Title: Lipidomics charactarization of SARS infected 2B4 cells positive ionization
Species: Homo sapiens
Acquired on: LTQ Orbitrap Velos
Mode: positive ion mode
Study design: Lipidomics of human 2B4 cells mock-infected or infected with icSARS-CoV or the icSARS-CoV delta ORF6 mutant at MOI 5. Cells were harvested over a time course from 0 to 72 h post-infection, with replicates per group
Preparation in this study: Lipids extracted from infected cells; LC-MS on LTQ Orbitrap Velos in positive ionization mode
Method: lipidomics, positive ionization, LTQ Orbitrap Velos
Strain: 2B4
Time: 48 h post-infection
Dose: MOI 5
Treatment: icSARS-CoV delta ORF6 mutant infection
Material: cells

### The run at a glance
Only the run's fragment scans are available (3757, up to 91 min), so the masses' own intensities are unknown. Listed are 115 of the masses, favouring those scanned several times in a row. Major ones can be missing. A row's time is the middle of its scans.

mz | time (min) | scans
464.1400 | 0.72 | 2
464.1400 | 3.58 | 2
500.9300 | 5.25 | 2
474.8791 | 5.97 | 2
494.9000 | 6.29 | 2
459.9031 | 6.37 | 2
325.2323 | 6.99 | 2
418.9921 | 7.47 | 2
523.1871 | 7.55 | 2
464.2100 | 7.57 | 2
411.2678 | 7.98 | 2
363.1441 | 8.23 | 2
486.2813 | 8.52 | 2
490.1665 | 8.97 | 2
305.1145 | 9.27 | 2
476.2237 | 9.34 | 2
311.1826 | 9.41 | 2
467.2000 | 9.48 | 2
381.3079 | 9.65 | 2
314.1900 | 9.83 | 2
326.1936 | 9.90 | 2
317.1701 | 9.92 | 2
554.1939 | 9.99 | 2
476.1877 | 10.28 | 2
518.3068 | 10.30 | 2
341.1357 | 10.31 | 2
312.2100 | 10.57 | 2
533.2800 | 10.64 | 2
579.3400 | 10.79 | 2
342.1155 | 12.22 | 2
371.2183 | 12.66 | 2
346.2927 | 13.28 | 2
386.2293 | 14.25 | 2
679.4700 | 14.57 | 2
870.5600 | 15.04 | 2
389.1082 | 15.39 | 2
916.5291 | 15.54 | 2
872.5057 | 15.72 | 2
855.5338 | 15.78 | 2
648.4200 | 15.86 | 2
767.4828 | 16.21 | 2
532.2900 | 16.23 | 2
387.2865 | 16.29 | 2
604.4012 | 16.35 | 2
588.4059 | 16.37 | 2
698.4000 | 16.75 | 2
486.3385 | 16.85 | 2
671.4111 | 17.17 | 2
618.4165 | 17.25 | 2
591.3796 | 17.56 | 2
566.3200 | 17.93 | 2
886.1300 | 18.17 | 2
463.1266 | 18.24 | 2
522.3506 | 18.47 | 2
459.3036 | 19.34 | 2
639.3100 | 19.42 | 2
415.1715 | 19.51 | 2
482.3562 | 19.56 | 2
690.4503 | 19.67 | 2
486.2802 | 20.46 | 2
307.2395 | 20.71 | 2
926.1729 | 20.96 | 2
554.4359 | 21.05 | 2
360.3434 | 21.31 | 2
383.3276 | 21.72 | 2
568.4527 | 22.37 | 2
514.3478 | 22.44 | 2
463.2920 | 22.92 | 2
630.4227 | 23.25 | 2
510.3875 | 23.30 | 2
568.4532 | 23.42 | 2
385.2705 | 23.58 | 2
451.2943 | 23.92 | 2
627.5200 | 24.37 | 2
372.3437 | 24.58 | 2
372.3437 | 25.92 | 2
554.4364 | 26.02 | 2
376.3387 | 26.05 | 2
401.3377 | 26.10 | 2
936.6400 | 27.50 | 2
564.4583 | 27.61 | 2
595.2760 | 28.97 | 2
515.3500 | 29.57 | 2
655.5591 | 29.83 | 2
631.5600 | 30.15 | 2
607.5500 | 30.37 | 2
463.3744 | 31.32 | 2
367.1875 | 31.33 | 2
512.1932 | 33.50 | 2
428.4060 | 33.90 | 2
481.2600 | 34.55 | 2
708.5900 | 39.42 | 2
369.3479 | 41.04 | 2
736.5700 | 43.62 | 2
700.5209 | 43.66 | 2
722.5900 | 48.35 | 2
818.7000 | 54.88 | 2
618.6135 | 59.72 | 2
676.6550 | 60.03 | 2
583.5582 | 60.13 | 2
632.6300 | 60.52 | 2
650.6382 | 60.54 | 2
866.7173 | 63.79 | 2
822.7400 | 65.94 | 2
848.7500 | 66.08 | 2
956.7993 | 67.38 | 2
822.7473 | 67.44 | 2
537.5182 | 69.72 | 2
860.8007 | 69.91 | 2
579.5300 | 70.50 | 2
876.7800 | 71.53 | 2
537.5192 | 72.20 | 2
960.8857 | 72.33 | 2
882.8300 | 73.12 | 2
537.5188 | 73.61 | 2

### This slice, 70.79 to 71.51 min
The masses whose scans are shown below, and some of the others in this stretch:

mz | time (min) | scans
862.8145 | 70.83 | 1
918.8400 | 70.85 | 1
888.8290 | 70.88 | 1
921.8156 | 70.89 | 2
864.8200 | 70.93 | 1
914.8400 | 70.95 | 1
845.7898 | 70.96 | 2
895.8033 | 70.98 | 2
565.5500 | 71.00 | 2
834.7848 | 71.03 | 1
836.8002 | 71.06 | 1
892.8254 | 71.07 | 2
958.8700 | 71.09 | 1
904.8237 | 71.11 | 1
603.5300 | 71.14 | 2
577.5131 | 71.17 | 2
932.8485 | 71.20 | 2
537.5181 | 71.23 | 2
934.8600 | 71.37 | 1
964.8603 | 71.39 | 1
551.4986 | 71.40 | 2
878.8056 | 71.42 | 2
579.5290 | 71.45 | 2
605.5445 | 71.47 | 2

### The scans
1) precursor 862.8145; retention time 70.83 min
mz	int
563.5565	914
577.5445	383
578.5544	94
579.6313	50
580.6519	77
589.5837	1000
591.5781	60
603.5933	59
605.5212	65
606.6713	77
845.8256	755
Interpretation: Ion formula probably C55H108NO5+. This scan alone may not settle the call.

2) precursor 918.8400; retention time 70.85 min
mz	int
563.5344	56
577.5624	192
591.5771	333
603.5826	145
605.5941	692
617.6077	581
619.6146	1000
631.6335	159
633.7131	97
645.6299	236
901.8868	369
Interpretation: Ion formula probably C58H112NO6+.

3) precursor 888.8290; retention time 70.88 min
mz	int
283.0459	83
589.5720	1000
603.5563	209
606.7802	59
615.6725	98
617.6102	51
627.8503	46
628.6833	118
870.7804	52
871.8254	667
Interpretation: Ion formula probably C57H110NO5+. Estimated probability 0.56.
Fragment ions:
- 871.8254 C57H109NO4+•
- 615.6725 C44H87+
- 603.5563 C39H73NO3+•

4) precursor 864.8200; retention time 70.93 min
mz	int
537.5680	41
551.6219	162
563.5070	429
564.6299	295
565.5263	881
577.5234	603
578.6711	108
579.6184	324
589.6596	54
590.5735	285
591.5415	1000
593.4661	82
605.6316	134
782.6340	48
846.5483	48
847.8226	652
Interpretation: Ion formula probably C55H108NO5+. The selected precursor is its M+2 isotope peak.

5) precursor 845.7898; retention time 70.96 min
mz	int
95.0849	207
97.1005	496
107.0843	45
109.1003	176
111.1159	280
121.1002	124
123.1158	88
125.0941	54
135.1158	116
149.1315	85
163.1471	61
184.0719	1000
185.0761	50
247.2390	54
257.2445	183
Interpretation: Small ions: 163.1471 C12H19+, 149.1315 C11H17+, 135.1158 C10H15+, 123.1158 C9H15+, 121.1002 C9H13+, 111.1159 C8H15+, 109.1003 C8H13+, 97.1005 C7H13+, 95.0849 C7H11+. No confident formula. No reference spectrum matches.

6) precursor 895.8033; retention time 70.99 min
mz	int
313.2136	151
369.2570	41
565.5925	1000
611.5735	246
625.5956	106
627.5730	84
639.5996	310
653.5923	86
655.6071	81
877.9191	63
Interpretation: Composition C59H107O5+; not identified further. This scan alone may not settle the call.

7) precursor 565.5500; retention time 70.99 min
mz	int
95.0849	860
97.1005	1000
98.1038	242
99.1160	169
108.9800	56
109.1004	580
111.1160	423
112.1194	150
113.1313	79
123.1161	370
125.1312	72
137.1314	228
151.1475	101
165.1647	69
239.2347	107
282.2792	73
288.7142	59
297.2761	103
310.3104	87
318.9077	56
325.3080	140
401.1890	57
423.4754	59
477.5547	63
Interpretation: Formula candidates: C37H73O3+, score 0.75. The first would be C37H72O3 as [M+H]+. If C37H73O3+: peaks explained: 325.3080 C21H41O2+, 297.2761 C19H37O2+, 239.2347 C16H31O+, 151.1475 C11H19+, 137.1314 C10H17+, 125.1312 C9H17+, 123.1161 C9H15+, 113.1313 C8H17+, 111.1160 C8H15+, 109.1004 C8H13+, 99.1160 C7H15+, 97.1005 C7H13+, 95.0849 C7H11+. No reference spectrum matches.

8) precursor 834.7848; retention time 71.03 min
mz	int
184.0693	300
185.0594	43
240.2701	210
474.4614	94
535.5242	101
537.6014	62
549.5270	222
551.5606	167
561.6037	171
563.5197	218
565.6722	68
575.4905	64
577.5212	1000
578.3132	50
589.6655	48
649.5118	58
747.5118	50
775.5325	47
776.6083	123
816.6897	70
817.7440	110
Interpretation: Ion formula probably C53H104NO5+.

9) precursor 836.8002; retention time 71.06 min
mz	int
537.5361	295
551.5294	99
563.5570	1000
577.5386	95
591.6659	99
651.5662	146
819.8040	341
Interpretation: Ion formula probably C53H106NO5+. This scan alone may not settle the call. Estimated probability 0.75.

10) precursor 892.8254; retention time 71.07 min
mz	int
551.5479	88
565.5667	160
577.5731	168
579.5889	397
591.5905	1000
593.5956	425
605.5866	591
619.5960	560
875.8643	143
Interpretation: Ion formula probably C56H110NO6+. Estimated probability 0.74.
Fragment ions:
- 619.5960 C41H79O3+

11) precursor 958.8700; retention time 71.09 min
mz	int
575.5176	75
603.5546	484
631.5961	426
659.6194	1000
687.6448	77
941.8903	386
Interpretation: Ion formula probably C61H116NO6+.

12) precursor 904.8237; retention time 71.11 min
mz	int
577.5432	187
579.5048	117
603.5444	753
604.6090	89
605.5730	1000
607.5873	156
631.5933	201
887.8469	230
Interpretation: Composition C57H110NO6+; not identified further. This scan alone may not settle the call.

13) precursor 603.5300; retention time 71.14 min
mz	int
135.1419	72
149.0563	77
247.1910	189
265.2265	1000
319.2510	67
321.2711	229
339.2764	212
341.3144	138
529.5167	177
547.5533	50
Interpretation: Composition C39H71O4+; not identified further. This scan alone may not settle the call.

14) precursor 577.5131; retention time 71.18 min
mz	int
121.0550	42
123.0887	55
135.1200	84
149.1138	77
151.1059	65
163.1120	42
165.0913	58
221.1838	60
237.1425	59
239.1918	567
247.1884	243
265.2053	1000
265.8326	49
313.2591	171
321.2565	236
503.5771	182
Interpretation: Composition C37H69O4+; not identified further. This scan alone may not settle the call.

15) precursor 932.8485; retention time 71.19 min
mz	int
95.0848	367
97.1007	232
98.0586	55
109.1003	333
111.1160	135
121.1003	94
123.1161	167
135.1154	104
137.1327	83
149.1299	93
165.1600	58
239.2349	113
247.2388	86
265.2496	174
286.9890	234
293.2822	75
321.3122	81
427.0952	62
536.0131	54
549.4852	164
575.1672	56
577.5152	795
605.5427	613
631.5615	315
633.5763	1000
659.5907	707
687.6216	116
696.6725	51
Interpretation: Ion formula probably C59H112NO6+.

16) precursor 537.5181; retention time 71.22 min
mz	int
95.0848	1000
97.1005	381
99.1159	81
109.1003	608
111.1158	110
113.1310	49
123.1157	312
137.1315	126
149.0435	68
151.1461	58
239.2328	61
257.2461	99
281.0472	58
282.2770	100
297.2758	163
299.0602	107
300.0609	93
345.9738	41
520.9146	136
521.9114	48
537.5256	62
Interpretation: Small ions: 137.1315 C10H17+, 123.1157 C9H15+, 111.1158 C8H15+, 109.1003 C8H13+, 99.1159 C7H15+, 97.1005 C7H13+, 95.0848 C7H11+. Formula candidates: C35H69O3+, score 0.45. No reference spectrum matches.

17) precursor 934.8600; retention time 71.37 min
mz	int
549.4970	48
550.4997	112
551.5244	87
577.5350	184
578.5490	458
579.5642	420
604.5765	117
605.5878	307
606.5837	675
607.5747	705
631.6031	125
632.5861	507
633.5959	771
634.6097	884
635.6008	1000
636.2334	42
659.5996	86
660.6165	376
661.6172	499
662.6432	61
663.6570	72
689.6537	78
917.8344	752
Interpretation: Ion formula probably C59H114NO6+. The selected precursor is its M+2 isotope peak.

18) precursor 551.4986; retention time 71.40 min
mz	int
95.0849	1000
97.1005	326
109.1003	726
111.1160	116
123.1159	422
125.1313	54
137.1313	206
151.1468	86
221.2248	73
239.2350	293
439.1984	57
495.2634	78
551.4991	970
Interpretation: Composition C35H67O4+; not identified further. Estimated probability 1.00. Likely class: Glycerolipids.
Fragment ions:
- 551.4991 C35H67O4+ precursor
- 239.2350 C16H31O+
- 221.2248 C16H29+
- 151.1468 C11H19+
- 137.1313 C10H17+
- 125.1313 C9H17+
- 123.1159 C9H15+
- 111.1160 C8H15+
- 109.1003 C8H13+
- 97.1005 C7H13+
- 95.0849 C7H11+

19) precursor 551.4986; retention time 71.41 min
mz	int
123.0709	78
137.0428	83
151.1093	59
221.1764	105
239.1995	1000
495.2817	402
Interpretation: Composition C35H67O4+; not identified further. Estimated probability 0.98. Likely class: Glycerolipids. This scan alone may not settle the call.
Fragment ions:
- 239.1995 C15H27O2+

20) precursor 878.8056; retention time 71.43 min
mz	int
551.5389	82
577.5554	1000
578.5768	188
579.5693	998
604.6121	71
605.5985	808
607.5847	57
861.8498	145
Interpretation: Ion formula probably C55H108NO6+.

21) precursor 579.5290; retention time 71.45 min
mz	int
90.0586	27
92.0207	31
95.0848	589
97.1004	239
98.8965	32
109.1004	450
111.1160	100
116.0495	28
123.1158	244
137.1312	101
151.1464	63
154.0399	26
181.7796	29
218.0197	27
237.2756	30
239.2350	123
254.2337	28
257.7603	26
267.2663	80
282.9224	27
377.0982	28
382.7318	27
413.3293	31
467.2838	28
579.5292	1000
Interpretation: Ion formula probably C37H71O4+.
Fragment ions:
- 579.5292 C37H71O4+ precursor
- 267.2663 C18H35O+
- 239.2350 C16H31O+
- 151.1464 C11H19+
- 137.1312 C10H17+
- 123.1158 C9H15+
- 111.1160 C8H15+
- 109.1004 C8H13+
- 97.1004 C7H13+
- 95.0848 C7H11+

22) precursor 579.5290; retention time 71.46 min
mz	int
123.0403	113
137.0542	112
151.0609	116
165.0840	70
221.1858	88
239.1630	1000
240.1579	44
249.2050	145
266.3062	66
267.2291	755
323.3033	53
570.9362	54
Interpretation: Ion formula probably C37H71O4+.
Fragment ions:
- 267.2291 C17H31O2+
- 249.2050 C13H29O4+
- 239.1630 C14H23O3+

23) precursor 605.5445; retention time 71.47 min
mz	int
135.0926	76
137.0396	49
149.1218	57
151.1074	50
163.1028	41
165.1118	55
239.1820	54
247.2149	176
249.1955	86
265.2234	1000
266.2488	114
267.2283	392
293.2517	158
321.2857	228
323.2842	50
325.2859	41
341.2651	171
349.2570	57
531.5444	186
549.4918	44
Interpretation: Ion formula probably C39H73O4+. This scan alone may not settle the call.

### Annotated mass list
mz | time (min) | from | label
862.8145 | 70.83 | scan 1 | tentatively C55H108NO5+
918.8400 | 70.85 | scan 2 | tentatively C58H112NO6+
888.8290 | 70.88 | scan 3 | tentatively C57H110NO5+
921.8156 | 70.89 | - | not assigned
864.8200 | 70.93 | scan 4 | perhaps an isotope peak of C55H108NO5+
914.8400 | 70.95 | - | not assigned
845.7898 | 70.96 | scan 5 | not assigned
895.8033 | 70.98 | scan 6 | probably C59H107O5+
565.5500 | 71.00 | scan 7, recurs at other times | not assigned (perhaps background, or a peak's tail)
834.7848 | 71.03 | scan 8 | tentatively C53H104NO5+
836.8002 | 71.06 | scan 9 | tentatively C53H106NO5+
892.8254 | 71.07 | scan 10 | tentatively C56H110NO6+
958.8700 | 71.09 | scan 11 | tentatively C61H116NO6+
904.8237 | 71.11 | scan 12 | probably C57H110NO6+
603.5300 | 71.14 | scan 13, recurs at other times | probably C39H71O4+ (perhaps background, or a peak's tail)
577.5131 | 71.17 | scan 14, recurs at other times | probably C37H69O4+ (perhaps background, or a peak's tail)
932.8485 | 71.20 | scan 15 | perhaps an isotope peak of C59H112NO6+
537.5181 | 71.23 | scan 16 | not assigned
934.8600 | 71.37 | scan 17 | perhaps an isotope peak of C59H114NO6+
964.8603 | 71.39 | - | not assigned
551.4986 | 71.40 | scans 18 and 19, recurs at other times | C35H67O4+ (perhaps background, or a peak's tail)
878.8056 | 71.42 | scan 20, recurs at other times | tentatively C55H108NO6+ (perhaps background, or a peak's tail)
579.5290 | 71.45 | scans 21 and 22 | tentatively C37H71O4+
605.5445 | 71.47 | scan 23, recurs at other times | tentatively C39H73O4+ (perhaps background, or a peak's tail)